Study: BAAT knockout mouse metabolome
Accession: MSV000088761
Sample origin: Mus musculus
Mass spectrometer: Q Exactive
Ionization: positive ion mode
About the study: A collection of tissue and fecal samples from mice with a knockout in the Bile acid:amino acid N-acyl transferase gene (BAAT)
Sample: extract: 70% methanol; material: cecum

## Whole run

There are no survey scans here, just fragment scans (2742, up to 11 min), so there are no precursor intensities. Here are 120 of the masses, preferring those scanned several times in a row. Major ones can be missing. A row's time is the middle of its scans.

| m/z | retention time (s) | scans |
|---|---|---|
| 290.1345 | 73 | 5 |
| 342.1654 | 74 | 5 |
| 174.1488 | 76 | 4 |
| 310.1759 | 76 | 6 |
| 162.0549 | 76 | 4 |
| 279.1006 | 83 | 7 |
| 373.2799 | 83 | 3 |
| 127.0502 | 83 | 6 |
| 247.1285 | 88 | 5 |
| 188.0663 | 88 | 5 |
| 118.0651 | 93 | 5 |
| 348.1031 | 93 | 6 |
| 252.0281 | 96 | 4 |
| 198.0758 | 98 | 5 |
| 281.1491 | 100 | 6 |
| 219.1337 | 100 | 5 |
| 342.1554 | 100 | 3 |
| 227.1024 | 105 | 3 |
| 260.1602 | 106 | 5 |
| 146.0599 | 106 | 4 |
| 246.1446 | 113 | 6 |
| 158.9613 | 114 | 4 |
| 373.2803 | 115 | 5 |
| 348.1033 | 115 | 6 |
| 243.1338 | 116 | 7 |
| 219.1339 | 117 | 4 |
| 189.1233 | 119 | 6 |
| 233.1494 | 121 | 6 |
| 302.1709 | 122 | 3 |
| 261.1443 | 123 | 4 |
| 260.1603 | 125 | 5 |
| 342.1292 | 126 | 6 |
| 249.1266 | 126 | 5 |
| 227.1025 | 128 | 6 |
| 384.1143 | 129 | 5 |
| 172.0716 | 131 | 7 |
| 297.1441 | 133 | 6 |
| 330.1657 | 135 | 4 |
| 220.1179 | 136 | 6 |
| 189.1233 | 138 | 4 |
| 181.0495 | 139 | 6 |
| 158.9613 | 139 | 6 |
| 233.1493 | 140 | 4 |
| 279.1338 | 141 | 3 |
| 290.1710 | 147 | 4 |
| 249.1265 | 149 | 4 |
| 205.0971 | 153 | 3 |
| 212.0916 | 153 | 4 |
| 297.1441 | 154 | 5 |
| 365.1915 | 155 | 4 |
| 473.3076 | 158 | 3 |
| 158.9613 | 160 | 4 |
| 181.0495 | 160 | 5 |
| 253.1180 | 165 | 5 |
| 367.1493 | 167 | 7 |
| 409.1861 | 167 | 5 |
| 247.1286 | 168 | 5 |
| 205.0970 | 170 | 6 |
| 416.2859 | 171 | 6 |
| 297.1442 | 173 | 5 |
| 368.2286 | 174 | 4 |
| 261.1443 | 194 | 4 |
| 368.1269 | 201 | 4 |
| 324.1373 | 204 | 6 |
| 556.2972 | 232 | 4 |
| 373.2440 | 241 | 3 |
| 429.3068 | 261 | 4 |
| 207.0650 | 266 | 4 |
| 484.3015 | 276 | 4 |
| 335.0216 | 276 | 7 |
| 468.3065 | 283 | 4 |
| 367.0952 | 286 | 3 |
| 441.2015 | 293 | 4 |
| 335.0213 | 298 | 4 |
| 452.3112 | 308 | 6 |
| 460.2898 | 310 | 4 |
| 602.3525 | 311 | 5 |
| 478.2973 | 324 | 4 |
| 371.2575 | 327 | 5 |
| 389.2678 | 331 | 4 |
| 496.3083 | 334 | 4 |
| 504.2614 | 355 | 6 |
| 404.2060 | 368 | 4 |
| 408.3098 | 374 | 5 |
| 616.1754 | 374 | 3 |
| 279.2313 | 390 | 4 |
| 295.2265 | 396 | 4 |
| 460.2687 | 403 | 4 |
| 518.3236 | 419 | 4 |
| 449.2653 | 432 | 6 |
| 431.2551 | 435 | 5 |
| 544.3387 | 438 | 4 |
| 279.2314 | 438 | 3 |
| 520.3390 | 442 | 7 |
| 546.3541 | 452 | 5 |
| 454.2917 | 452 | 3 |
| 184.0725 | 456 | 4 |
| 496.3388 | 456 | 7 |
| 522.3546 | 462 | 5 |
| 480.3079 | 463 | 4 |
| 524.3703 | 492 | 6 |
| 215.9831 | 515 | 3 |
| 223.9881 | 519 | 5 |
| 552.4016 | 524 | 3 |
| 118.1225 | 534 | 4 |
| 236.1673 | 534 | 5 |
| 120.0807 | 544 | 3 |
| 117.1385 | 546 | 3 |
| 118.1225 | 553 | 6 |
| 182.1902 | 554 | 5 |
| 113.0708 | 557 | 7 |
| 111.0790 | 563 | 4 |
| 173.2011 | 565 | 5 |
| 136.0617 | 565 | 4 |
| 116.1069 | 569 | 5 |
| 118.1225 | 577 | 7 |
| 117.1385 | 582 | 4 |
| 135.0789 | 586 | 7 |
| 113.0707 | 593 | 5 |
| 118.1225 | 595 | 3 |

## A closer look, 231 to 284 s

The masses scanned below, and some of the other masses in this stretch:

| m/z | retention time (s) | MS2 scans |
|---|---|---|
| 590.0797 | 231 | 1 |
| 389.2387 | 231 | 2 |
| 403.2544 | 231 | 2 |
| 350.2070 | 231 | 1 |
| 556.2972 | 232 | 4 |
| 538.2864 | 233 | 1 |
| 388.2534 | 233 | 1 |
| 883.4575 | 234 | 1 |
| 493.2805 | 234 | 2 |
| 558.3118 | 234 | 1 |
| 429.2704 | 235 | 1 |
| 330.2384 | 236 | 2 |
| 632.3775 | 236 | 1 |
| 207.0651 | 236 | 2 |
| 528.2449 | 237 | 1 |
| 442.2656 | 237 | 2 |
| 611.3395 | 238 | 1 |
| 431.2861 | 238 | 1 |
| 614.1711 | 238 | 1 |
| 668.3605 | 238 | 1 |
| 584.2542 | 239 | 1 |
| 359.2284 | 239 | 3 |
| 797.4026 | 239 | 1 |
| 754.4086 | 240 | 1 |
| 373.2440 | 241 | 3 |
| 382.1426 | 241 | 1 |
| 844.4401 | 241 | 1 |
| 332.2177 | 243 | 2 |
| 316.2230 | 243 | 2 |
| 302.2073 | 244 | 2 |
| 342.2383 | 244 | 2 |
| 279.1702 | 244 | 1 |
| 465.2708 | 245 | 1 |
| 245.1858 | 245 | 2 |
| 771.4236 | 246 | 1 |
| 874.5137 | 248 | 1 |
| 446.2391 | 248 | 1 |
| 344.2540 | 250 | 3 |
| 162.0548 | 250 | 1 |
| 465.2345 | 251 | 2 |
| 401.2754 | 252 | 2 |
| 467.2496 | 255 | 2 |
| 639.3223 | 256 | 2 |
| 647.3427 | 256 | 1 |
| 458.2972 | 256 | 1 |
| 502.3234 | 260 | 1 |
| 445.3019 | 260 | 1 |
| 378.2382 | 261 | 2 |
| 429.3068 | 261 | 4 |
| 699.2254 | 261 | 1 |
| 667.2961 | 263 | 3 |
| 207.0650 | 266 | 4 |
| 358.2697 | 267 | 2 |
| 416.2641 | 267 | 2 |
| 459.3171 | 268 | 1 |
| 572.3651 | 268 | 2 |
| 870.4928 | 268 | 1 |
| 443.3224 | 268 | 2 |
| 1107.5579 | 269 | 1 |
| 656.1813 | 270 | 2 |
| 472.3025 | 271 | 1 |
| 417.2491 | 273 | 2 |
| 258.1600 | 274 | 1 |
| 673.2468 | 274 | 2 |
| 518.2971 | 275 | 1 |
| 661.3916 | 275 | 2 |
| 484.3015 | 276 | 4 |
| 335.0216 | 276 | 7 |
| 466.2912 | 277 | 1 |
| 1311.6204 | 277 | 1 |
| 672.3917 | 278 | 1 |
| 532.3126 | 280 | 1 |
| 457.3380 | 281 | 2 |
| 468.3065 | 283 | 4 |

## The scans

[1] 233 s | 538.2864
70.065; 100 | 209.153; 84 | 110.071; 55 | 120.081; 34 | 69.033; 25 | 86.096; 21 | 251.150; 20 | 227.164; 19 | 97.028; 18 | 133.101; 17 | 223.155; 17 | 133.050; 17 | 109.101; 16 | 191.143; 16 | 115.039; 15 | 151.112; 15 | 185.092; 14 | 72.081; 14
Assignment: Ion formula C24H44NO12+; adduct and structure open.
Peak assignments: 69.033: C4H5O+ | 97.028: C5H5O2+ | 109.101: C8H13+ | 115.039: C5H7O3+ | 133.050: C5H9O4+ | 133.101: C10H13+ | 151.112: C10H15O+ | 191.143: C13H19O+ | 209.153: C13H21O2+ | 227.164: C13H23O3+

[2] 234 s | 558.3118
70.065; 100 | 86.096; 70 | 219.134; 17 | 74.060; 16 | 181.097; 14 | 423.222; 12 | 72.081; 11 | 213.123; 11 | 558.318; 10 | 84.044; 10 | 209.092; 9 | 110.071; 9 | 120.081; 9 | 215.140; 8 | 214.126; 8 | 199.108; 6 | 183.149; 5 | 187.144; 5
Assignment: C25H44N5O9+; most likely C25H43N5O9 as [M+H]+. No structure assigned. Likely class: Polypeptides.
Chance of each structure for C25H43N5O9 [M+H]+: 0.11 CCC(C)C(NC(=O)C1CCCN1C(=O)C(N)CCC(=O)O)C(=O)NC(C(=O)NC(C(=O)O)C(C)C)C(C)O (in silico) | 0.89 none of these
Peak assignments: 70.065: C4H8N+ | 72.081: C4H10N+ | 74.060: C3H8NO+ | 84.044: C4H6NO+ | 86.096: C5H12N+ | 110.071: C5H8N3+ | 120.081: C8H10N+ | 181.097: C9H13N2O2+ | 183.149: C10H19N2O+ | 187.144: C9H19N2O2+ | 199.108: C9H15N2O3+ | 209.092: C10H13N2O3+ | 213.123: C10H17N2O3+ | 219.134: C9H19N2O4+ | 423.222: C20H31N4O6+ | 558.318: C25H44N5O9+ (precursor)

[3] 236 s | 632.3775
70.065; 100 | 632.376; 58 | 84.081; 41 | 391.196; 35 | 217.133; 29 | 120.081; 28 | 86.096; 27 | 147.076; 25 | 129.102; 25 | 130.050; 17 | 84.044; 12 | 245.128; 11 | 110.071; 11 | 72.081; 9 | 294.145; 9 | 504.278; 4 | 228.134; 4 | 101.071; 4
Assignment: C31H50N7O7+; most likely C31H49N7O7 as [M+H]+. No structure assigned. Likely class: Polypeptides.
Peak assignments: 70.065: C4H8N+ | 72.081: C4H10N+ | 84.044: C4H6NO+ | 84.081: C5H10N+ | 86.096: C5H12N+ | 101.071: C4H9N2O+ | 110.071: C5H8N3+ | 120.081: C8H10N+ | 129.102: C6H13N2O+ | 130.050: C5H8NO3+ | 147.076: C5H11N2O3+ | 217.133: C13H17N2O+ | 228.134: C10H18N3O3+ | 245.128: C14H17N2O2+ | 391.196: C19H27N4O5+ | 632.376: C31H50N7O7+ (precursor)

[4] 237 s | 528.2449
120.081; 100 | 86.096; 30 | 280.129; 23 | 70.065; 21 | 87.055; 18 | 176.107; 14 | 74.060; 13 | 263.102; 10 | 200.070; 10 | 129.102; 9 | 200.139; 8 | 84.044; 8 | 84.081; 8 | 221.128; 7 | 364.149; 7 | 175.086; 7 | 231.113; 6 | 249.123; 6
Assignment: C26H34N5O7+; most likely C26H33N5O7 as [M+H]+. No structure assigned. Likely class: Polypeptides.
Chance of each structure for C26H33N5O7 [M+H]+: 0.23 CC(O)C(NC(=O)C(N)Cc1ccccc1)C(=O)NC(CC(N)=O)C(=O)NC(Cc1ccccc1)C(=O)O (in silico) | 0.77 none of these
Peak assignments: 70.065: C4H8N+ | 74.060: C3H8NO+ | 84.044: C4H6NO+ | 84.081: C5H10N+ | 86.096: C5H12N+ | 87.055: C3H7N2O+ | 120.081: C8H10N+ | 129.102: C6H13N2O+ | 175.086: C10H11N2O+ | 176.107: C11H14NO+ | 200.070: C12H10NO2+ | 200.139: C9H18N3O2+ | 221.128: C12H17N2O2+ | 231.113: C13H15N2O2+ | 249.123: C13H17N2O3+ | 263.102: C13H15N2O4+ | 280.129: C13H18N3O4+ | 364.149: C17H22N3O6+

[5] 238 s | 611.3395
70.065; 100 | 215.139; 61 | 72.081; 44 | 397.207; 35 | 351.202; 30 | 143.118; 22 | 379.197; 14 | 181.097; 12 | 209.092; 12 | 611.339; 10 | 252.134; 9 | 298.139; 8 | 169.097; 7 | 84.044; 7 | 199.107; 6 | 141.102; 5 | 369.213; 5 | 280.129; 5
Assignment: C28H47N6O9+; most likely C28H46N6O9 as [M+H]+. No structure assigned. Likely class: Polypeptides.
Chance of each structure for C28H46N6O9 [M+H]+: 0.17 CC(NC(=O)C1CCCN1C(=O)C(N)CCC(=O)O)C(=O)NC(C(=O)N1CCCC1C(=O)NC(C(=O)O)C(C)C)C(C)C (in silico) | 0.83 none of these
Peak assignments: 70.065: C4H8N+ | 72.081: C4H10N+ | 84.044: C4H6NO+ | 141.102: C7H13N2O+ | 143.118: C7H15N2O+ | 169.097: C8H13N2O2+ | 181.097: C9H13N2O2+ | 199.107: C9H15N2O3+ | 209.092: C10H13N2O3+ | 215.139: C10H19N2O3+ | 252.134: C12H18N3O3+ | 280.129: C13H18N3O4+ | 298.139: C13H20N3O5+ | 369.213: C17H29N4O5+ | 397.207: C18H29N4O6+ | 611.339: C28H47N6O9+ (precursor)

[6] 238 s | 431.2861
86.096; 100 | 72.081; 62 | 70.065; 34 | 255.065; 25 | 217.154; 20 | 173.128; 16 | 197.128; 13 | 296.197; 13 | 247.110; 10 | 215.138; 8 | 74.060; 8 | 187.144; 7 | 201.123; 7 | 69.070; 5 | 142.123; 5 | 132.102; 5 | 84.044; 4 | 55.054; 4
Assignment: Best ion formula, uncertain: C20H39N4O6+.
Peak assignments: 55.054: C4H7+ | 69.070: C5H9+ | 70.065: C4H8N+ | 72.081: C4H10N+ | 74.060: C3H8NO+ | 84.044: C4H6NO+ | 86.096: C5H12N+ | 132.102: C6H14NO2+ | 142.123: C8H16NO+ | 173.128: C8H17N2O2+ | 187.144: C9H19N2O2+ | 197.128: C10H17N2O2+ | 201.123: C9H17N2O3+ | 215.138: C10H19N2O3+ | 217.154: C10H21N2O3+ | 296.197: C15H26N3O3+

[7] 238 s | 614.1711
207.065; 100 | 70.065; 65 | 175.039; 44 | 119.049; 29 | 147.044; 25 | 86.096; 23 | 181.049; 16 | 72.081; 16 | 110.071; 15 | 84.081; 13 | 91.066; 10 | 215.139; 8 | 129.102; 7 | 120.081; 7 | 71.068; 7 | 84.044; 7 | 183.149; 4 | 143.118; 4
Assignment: Ion formula C26H32NO16+; adduct and structure open.
Peak assignments: 119.049: C8H7O+ | 147.044: C9H7O2+ | 175.039: C10H7O3+ | 181.049: C9H9O4+ | 207.065: C11H11O4+

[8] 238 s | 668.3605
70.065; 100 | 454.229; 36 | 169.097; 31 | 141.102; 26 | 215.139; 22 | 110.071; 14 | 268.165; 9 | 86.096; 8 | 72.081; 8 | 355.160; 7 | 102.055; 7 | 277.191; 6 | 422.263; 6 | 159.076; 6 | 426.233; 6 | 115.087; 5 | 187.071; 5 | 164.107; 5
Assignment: C30H50N7O10+; most likely C30H49N7O10 as [M+H]+. No structure assigned.
Peak assignments: 70.065: C4H8N+ | 72.081: C4H10N+ | 86.096: C5H12N+ | 102.055: C4H8NO2+ | 110.071: C5H8N3+ | 115.087: C5H11N2O+ | 141.102: C7H13N2O+ | 159.076: C6H11N2O3+ | 164.107: C10H14NO+ | 169.097: C8H13N2O2+ | 187.071: C7H11N2O4+ | 215.139: C10H19N2O3+ | 268.165: C13H22N3O3+ | 277.191: C16H25N2O2+ | 422.263: C22H36N3O5+ | 454.229: C20H32N5O7+

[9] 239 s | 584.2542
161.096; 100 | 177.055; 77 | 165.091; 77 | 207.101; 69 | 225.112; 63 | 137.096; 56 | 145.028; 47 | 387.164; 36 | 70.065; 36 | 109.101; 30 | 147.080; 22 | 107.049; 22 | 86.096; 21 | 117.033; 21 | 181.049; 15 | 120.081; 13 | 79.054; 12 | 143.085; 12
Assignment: Ion formula C24H42NO15+; adduct and structure open.
Peak assignments: 79.054: C6H7+ | 107.049: C7H7O+ | 109.101: C8H13+ | 117.033: C8H5O+ | 137.096: C9H13O+ | 143.085: C11H11+ | 145.028: C9H5O2+ | 147.080: C10H11O+ | 161.096: C11H13O+ | 165.091: C10H13O2+ | 177.055: C10H9O3+ | 181.049: C9H9O4+ | 207.101: C12H15O3+ | 225.112: C12H17O4+ | 387.164: C18H27O9+

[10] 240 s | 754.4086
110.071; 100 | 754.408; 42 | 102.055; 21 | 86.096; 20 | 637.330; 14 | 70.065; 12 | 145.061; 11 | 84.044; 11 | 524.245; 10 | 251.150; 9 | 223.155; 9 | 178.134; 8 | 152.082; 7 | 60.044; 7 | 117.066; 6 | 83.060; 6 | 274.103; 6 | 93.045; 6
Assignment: Best ion formula, uncertain: C33H56N9O11+.
Peak assignments: 60.044: C2H6NO+ | 70.065: C4H8N+ | 83.060: C4H7N2+ | 84.044: C4H6NO+ | 86.096: C5H12N+ | 93.045: C5H5N2+ | 102.055: C4H8NO2+ | 110.071: C5H8N3+ | 117.066: C4H9N2O2+ | 145.061: C5H9N2O3+ | 152.082: C7H10N3O+ | 178.134: C10H16N3+ | 223.155: C11H19N4O+ | 274.103: C10H16N3O6+ | 524.245: C22H34N7O8+ | 754.408: C33H56N9O11+ (precursor)

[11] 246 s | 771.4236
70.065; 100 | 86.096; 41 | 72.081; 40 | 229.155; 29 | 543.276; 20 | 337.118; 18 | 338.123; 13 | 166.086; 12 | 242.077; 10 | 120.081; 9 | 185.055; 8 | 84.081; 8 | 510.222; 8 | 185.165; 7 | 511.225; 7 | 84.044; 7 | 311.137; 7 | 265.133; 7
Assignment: Best ion formula, uncertain: C34H59N8O12+.
Peak assignments: 70.065: C4H8N+ | 72.081: C4H10N+ | 84.044: C4H6NO+ | 84.081: C5H10N+ | 86.096: C5H12N+ | 120.081: C8H10N+ | 166.086: C9H12NO2+ | 185.055: C7H9N2O4+ | 185.165: C10H21N2O+ | 229.155: C11H21N2O3+ | 242.077: C9H12N3O5+ | 265.133: C17H17N2O+ | 311.137: C14H15N8O+ | 337.118: C19H17N2O4+ | 338.123: C16H20NO7+ | 543.276: C23H39N6O9+

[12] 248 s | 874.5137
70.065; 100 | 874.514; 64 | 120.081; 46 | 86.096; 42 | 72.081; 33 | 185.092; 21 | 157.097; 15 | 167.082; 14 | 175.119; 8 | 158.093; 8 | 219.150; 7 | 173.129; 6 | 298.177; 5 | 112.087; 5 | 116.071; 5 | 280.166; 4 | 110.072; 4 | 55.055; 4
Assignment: Low-mass fragments fit 173.129 C8H17N2O2+, 167.082 C8H11N2O2+, 157.097 C7H13N2O2+, 120.081 C8H10N+, 116.071 C5H10NO2+, 112.087 C5H10N3+, 86.096 C5H12N+, 72.081 C4H10N+, 70.065 C4H8N+. No confident formula. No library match.

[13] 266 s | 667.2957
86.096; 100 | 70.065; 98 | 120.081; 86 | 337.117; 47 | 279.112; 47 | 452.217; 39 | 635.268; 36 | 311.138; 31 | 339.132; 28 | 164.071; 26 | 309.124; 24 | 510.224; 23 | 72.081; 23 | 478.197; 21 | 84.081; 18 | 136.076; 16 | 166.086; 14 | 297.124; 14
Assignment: Best ion formula, uncertain: C34H43N4O10+.
Peak assignments: 70.065: C4H8N+ | 72.081: C4H10N+ | 84.081: C5H10N+ | 86.096: C5H12N+ | 120.081: C8H10N+ | 136.076: C8H10NO+ | 164.071: C9H10NO2+ | 166.086: C9H12NO2+ | 279.112: C17H15N2O2+ | 309.124: C18H17N2O3+ | 311.138: C18H19N2O3+ | 337.117: C19H17N2O4+ | 339.132: C16H21NO7+• | 452.217: C25H30N3O5+ | 478.197: C26H28N3O6+

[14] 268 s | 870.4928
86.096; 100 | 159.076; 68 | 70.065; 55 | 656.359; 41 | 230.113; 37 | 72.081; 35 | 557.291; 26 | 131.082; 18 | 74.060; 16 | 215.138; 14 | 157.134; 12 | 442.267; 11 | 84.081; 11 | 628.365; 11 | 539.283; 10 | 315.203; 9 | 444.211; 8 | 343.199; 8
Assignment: Low-mass fragments fit 159.076 C6H11N2O3+, 157.134 C8H17N2O+, 131.082 C5H11N2O2+, 86.096 C5H12N+, 84.081 C5H10N+, 74.060 C3H8NO+, 72.081 C4H10N+, 70.065 C4H8N+. No confident formula. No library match.

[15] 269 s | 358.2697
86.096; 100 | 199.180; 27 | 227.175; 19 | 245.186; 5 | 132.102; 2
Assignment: C18H36N3O4+; most likely C18H35N3O4 as [M+H]+. No structure assigned.
Chance of each structure for C18H35N3O4 [M+H]+: 0.15 Leu-leu-leu, CC(C)CC(N)C(=O)NC(CC(C)C)C(=O)NC(CC(C)C)C(=O)O | 0.04 Ile-Ile-Ile, CCC(C)C(N)C(=O)NC(C(=O)NC(C(=O)O)C(C)CC)C(C)CC | 0.81 none of these
Peak assignments: 86.096: C5H12N+ | 199.180: C11H23N2O+ | 227.175: C12H23N2O2+ | 245.186: C12H25N2O3+

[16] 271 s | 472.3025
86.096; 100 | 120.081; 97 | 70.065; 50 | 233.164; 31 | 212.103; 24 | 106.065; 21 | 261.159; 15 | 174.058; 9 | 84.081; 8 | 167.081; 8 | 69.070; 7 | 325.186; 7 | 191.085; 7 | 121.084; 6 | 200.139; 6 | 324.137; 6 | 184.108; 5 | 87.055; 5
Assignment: Low-mass fragments fit 167.081 C8H11N2O2+, 120.081 C8H10N+, 106.065 C7H8N+, 87.055 C3H7N2O+, 86.096 C5H12N+, 84.081 C5H10N+, 70.065 C4H8N+, 69.070 C5H9+. No confident formula. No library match.

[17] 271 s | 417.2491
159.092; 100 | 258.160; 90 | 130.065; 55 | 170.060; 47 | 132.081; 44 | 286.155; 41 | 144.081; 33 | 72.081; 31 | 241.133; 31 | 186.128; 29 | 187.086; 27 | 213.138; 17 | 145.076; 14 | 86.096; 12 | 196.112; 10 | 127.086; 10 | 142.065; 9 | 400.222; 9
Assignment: [M+H]+ of C22H32N4O4; a weak lead is CCC(C)C(NC(=O)C(NC(=O)C(N)Cc1c[nH]c2ccccc12)C(C)C)C(=O)O or something close to it.
Chance of each structure for C22H32N4O4 [M+H]+: 0.37 CCC(C)C(NC(=O)C(NC(=O)C(N)Cc1c[nH]c2ccccc12)C(C)C)C(=O)O | 0.17 CC(C)CC(NC(=O)C(NC(=O)C(N)Cc1c[nH]c2ccccc12)C(C)C)C(=O)O | 0.46 none of these
Peak assignments: 72.081: C4H10N+ | 86.096: C5H12N+ | 127.086: C6H11N2O+ | 130.065: C9H8N+ | 132.081: C9H10N+ | 142.065: C10H8N+ | 144.081: C10H10N+ | 145.076: C9H9N2+ | 159.092: C10H11N2+ | 170.060: C11H8NO+ | 186.128: C13H16N+ | 187.086: C11H11N2O+ | 196.112: C14H14N+ | 213.138: C14H17N2+ | 241.133: C15H17N2O+ | 258.160: C15H20N3O+ | 286.155: C16H20N3O2+ | 400.222: C22H30N3O4+

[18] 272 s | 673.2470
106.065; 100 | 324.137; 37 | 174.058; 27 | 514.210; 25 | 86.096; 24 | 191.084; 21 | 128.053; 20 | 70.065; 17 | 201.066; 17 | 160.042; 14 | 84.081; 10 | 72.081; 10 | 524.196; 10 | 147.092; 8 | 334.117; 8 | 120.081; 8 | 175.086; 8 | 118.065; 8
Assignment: [M+H]+ of C31H40N6O7S2; a weak lead is CC1(C)SC(CNC(=O)C(NC(=O)C(NC(=O)C(N)c2ccccc2)C2NC(C(=O)O)C(C)(C)S2)c2ccccc2)NC1C(=O)O or something close to it.
Chance of each structure for C31H40N6O7S2 [M+H]+: 0.41 CC1(C)SC(CNC(=O)C(NC(=O)C(NC(=O)C(N)c2ccccc2)C2NC(C(=O)O)C(C)(C)S2)c2ccccc2)NC1C(=O)O | 0.59 none of these
Peak assignments: 70.065: C4H8N+ | 72.081: C4H10N+ | 84.081: C5H10N+ | 86.096: C5H12N+ | 106.065: C7H8N+ | 118.065: C8H8N+ | 120.081: C8H10N+ | 128.053: C6H10NS+ | 147.092: C9H11N2+ | 160.042: C6H10NO2S+ | 174.058: C7H12NO2S+ | 175.086: C10H11N2O+ | 334.117: C11H20N5O5S+ | 524.196: C26H30N5O5S+

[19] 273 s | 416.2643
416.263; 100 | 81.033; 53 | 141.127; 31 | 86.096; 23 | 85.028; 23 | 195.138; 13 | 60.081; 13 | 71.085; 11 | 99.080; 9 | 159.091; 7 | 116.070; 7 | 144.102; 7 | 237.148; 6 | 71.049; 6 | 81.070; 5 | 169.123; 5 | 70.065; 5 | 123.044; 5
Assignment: C21H38NO7+; most likely C21H37NO7 as [M+H]+. No structure assigned.
Peak assignments: 60.081: C3H10N+ | 70.065: C4H8N+ | 71.049: C4H7O+ | 71.085: C5H11+ | 81.033: C5H5O+ | 81.070: C6H9+ | 85.028: C4H5O2+ | 86.096: C5H12N+ | 99.080: C6H11O+ | 116.070: C5H10NO2+ | 123.044: C7H7O2+ | 141.127: C9H17O+ | 144.102: C7H14NO2+ | 169.123: C10H17O2+ | 195.138: C12H19O2+ | 237.148: C14H21O3+ | 416.263: C21H38NO7+ (precursor)

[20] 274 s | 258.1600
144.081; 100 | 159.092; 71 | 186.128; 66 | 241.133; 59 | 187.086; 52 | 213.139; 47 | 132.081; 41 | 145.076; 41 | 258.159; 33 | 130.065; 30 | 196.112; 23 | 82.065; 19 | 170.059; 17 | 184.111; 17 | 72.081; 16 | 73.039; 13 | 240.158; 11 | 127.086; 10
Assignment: Ion formula C15H20N3O+; adduct and structure open.
Peak assignments: 72.081: C4H10N+ | 73.039: C2H5N2O+ | 82.065: C5H8N+ | 127.086: C6H11N2O+ | 130.065: C9H8N+ | 132.081: C9H10N+ | 144.081: C10H10N+ | 145.076: C9H9N2+ | 159.092: C10H11N2+ | 170.059: C11H8NO+ | 184.111: C13H14N+ | 186.128: C13H16N+ | 187.086: C11H11N2O+ | 196.112: C14H14N+ | 213.139: C14H17N2+ | 241.133: C15H17N2O+ | 258.159: C15H20N3O+ (precursor)

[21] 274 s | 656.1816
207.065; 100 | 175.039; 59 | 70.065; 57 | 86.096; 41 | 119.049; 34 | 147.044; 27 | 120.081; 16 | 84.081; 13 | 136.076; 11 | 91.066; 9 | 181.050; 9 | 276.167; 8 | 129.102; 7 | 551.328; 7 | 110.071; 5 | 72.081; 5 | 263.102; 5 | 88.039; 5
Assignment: Ion formula C28H34NO17+; adduct and structure open. Likely class: Organooxygen compounds.
Peak assignments: 119.049: C8H7O+ | 147.044: C9H7O2+ | 175.039: C10H7O3+ | 181.050: C9H9O4+ | 207.065: C11H11O4+

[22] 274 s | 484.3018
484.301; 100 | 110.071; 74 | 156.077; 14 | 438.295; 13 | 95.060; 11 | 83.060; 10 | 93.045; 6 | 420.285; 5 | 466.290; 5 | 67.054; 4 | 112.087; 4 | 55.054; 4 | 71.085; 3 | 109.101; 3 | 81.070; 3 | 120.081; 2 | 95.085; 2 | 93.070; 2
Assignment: C24H42N3O7+; most likely C24H41N3O7 as [M+H]+. No structure assigned. This scan alone may not settle the call.
Peak assignments: 55.054: C4H7+ | 67.054: C5H7+ | 83.060: C4H7N2+ | 93.045: C5H5N2+ | 95.060: C5H7N2+ | 110.071: C5H8N3+ | 112.087: C5H10N3+ | 156.077: C6H10N3O2+ | 420.285: C23H38N3O4+ | 438.295: C23H40N3O5+ | 466.290: C24H40N3O6+ | 484.301: C24H42N3O7+ (precursor)

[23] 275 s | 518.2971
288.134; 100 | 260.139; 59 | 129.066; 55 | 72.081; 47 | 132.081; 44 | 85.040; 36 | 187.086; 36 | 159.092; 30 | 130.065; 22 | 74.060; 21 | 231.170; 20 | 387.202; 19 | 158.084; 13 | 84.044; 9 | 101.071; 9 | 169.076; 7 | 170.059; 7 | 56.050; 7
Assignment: C26H40N5O6+; most likely C26H39N5O6 as [M+H]+. No structure assigned. Likely class: Polypeptides.
Chance of each structure for C26H39N5O6 [M+H]+: 0.11 CC(C)CC(NC(=O)C(NC(=O)C(Cc1c[nH]c2ccccc12)NC(=O)C(N)C(C)O)C(C)C)C(=O)O (in silico) | 0.06 CCC(C)C(NC(=O)C(NC(=O)C(Cc1c[nH]c2ccccc12)NC(=O)C(N)C(C)O)C(C)C)C(=O)O (in silico) | 0.83 none of these
Peak assignments: 56.050: C3H6N+ | 72.081: C4H10N+ | 74.060: C3H8NO+ | 84.044: C4H6NO+ | 85.040: C3H5N2O+ | 101.071: C4H9N2O+ | 129.066: C5H9N2O2+ | 130.065: C9H8N+ | 132.081: C9H10N+ | 158.084: C10H10N2+• | 159.092: C10H11N2+ | 169.076: C11H9N2+ | 170.059: C11H8NO+ | 187.086: C11H11N2O+ | 231.170: C11H23N2O3+ | 260.139: C14H18N3O2+ | 288.134: C15H18N3O3+ | 387.202: C20H27N4O4+

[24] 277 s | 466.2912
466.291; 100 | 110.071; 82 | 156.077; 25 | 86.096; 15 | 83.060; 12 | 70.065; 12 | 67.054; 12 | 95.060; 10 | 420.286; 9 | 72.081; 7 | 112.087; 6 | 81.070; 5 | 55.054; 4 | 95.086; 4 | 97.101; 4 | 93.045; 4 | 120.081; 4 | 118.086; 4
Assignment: Elutes with scan 22, and together they fit one molecule, C24H41N3O7, as [M+H]+ there and [M+H-H2O]+ here. That would make the ion C24H40N3O6+.
Peak assignments: 55.054: C4H7+ | 67.054: C5H7+ | 70.065: C4H8N+ | 72.081: C4H10N+ | 81.070: C6H9+ | 83.060: C4H7N2+ | 86.096: C5H12N+ | 93.045: C5H5N2+ | 95.060: C5H7N2+ | 95.086: C7H11+ | 97.101: C7H13+ | 110.071: C5H8N3+ | 112.087: C5H10N3+ | 118.086: C5H12NO2+ | 120.081: C8H10N+ | 156.077: C6H10N3O2+ | 420.286: C23H38N3O4+ | 466.291: C24H40N3O6+ (precursor)

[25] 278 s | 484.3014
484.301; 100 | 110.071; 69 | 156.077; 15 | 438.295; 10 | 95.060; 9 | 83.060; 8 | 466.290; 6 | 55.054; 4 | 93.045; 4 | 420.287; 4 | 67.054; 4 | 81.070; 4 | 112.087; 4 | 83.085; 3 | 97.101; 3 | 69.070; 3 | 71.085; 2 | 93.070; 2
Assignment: C24H42N3O7+; most likely C24H41N3O7 as [M+H]+. No structure assigned. Likely class: Carboxylic acids and derivatives. This scan alone may not settle the call.
Peak assignments: 55.054: C4H7+ | 67.054: C5H7+ | 81.070: C6H9+ | 83.060: C4H7N2+ | 83.085: C6H11+ | 93.045: C5H5N2+ | 95.060: C5H7N2+ | 97.101: C7H13+ | 110.071: C5H8N3+ | 112.087: C5H10N3+ | 156.077: C6H10N3O2+ | 420.287: C23H38N3O4+ | 438.295: C23H40N3O5+ | 466.290: C24H40N3O6+ | 484.301: C24H42N3O7+ (precursor)

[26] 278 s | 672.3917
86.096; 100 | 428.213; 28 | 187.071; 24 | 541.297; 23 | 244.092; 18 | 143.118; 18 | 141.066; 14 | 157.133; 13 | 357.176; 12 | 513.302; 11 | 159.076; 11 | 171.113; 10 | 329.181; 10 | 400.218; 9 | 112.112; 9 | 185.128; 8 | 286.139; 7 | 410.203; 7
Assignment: C30H54N7O10+; most likely C30H53N7O10 as [M+H]+. No structure assigned.
Peak assignments: 86.096: C5H12N+ | 112.112: C7H14N+ | 141.066: C6H9N2O2+ | 143.118: C7H15N2O+ | 157.133: C8H17N2O+ | 159.076: C6H11N2O3+ | 171.113: C8H15N2O2+ | 185.128: C9H17N2O2+ | 187.071: C7H11N2O4+ | 244.092: C9H14N3O5+ | 286.139: C12H20N3O5+ | 428.213: C18H30N5O7+ | 513.302: C23H41N6O7+ | 541.297: C24H41N6O8+

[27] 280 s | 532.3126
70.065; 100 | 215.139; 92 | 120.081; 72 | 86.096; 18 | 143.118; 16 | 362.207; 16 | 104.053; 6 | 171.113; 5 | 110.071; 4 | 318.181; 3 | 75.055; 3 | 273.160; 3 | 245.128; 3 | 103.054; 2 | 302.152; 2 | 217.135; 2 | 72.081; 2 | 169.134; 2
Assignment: C27H42N5O6+; most likely C27H41N5O6 as [M+H]+. No structure assigned. Likely class: Polypeptides.
Chance of each structure for C27H41N5O6 [M+H]+: 0.18 CCC(C)C(NC(=O)CN)C(=O)NC(Cc1ccccc1)C(=O)N1CCCC1C(=O)NC(C(=O)O)C(C)C (in silico) | 0.82 none of these
Peak assignments: 70.065: C4H8N+ | 86.096: C5H12N+ | 120.081: C8H10N+ | 143.118: C7H15N2O+ | 171.113: C8H15N2O2+ | 215.139: C10H19N2O3+ | 362.207: C19H28N3O4+

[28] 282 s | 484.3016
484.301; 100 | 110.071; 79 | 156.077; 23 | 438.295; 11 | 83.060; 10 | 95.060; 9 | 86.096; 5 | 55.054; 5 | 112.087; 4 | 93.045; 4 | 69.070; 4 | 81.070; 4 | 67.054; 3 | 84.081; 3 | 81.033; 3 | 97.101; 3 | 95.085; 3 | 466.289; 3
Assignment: C24H42N3O7+; most likely C24H41N3O7 as [M+H]+. No structure assigned. This scan alone may not settle the call.
Peak assignments: 55.054: C4H7+ | 67.054: C5H7+ | 69.070: C5H9+ | 81.033: C5H5O+ | 81.070: C6H9+ | 83.060: C4H7N2+ | 84.081: C5H10N+ | 86.096: C5H12N+ | 93.045: C5H5N2+ | 95.060: C5H7N2+ | 110.071: C5H8N3+ | 112.087: C5H10N3+ | 156.077: C6H10N3O2+ | 438.295: C23H40N3O5+ | 484.301: C24H42N3O7+ (precursor)

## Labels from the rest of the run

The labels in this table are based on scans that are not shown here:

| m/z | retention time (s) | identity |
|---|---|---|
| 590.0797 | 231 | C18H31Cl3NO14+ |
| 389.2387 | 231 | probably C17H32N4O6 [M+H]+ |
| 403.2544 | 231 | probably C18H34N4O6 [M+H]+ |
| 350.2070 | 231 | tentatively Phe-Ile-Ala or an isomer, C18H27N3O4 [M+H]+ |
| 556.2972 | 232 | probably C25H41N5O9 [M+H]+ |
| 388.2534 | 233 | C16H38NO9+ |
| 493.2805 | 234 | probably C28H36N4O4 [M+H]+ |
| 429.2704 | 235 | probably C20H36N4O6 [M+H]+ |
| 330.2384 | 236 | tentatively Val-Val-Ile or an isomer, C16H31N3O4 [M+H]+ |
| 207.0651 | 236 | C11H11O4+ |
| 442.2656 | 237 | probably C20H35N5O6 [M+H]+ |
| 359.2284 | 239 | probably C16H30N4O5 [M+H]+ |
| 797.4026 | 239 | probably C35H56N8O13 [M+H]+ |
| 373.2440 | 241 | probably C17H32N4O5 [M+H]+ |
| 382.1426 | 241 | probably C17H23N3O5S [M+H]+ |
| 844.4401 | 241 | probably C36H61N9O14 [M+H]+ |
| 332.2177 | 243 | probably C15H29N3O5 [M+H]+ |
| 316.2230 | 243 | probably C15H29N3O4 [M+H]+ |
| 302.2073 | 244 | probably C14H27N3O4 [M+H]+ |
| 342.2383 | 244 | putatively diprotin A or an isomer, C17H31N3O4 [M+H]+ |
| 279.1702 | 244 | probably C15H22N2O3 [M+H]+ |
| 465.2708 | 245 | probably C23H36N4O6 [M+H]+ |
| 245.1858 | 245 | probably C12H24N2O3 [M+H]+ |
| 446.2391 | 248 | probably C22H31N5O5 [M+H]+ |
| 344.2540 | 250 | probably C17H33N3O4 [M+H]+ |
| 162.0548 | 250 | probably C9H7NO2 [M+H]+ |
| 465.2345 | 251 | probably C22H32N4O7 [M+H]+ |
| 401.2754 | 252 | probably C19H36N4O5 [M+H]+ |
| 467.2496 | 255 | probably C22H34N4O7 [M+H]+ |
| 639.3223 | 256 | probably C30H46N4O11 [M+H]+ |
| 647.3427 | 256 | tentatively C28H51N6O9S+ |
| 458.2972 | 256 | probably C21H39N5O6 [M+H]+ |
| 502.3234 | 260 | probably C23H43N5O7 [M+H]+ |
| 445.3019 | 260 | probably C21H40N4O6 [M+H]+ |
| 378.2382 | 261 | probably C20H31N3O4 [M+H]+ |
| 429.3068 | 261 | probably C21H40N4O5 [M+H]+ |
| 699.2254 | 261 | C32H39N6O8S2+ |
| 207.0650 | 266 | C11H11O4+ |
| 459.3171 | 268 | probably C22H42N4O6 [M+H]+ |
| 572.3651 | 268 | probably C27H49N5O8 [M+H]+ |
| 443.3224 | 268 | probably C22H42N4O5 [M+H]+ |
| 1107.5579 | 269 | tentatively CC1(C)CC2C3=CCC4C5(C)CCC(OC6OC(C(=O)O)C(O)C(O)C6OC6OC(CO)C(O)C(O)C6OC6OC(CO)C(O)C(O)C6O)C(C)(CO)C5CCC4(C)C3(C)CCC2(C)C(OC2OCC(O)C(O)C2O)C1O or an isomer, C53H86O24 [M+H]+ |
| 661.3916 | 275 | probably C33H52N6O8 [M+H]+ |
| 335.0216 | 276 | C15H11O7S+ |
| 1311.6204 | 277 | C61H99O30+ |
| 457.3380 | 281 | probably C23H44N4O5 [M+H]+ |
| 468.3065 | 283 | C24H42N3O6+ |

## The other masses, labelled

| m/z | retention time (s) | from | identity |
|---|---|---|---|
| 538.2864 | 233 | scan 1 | C24H44NO12+ |
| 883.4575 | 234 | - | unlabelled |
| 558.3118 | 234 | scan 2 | probably C25H43N5O9 [M+H]+ |
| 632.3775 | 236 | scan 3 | probably C31H49N7O7 [M+H]+ |
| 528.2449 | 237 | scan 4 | probably C26H33N5O7 [M+H]+ |
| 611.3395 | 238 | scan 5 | probably C28H46N6O9 [M+H]+ |
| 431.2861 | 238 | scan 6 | tentatively C20H39N4O6+ |
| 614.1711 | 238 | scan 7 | C26H32NO16+ |
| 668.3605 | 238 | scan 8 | probably C30H49N7O10 [M+H]+ |
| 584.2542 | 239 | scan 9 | C24H42NO15+ |
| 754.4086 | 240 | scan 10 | tentatively C33H56N9O11+ |
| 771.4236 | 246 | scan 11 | tentatively C34H59N8O12+ |
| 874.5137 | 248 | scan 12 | unlabelled |
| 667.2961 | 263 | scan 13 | tentatively C34H43N4O10+ |
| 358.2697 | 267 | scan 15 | probably C18H35N3O4 [M+H]+ |
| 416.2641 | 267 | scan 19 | probably C21H37NO7 [M+H]+ |
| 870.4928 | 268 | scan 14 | unlabelled |
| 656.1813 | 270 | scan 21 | C28H34NO17+ |
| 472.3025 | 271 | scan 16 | unlabelled |
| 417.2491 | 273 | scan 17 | tentatively CCC(C)C(NC(=O)C(NC(=O)C(N)Cc1c[nH]c2ccccc12)C(C)C)C(=O)O or an isomer, C22H32N4O4 [M+H]+ |
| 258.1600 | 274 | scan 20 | C15H20N3O+ |
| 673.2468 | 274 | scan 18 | tentatively CC1(C)SC(CNC(=O)C(NC(=O)C(NC(=O)C(N)c2ccccc2)C2NC(C(=O)O)C(C)(C)S2)c2ccccc2)NC1C(=O)O or an isomer, C31H40N6O7S2 [M+H]+ |
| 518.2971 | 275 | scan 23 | probably C26H39N5O6 [M+H]+ |
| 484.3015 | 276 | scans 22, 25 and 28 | probably C24H41N3O7 [M+H]+ |
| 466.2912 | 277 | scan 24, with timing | probably [M+H-H2O]+ of the molecule that gives 484.3015 (C24H41N3O7) |
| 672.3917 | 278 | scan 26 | probably C30H53N7O10 [M+H]+ |
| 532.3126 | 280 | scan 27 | probably C27H41N5O6 [M+H]+ |

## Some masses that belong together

- At 276 s, 2 masses probably come from one molecule, C24H41N3O7: 484.3015 [M+H]+ and 466.2912 [M+H-H2O]+.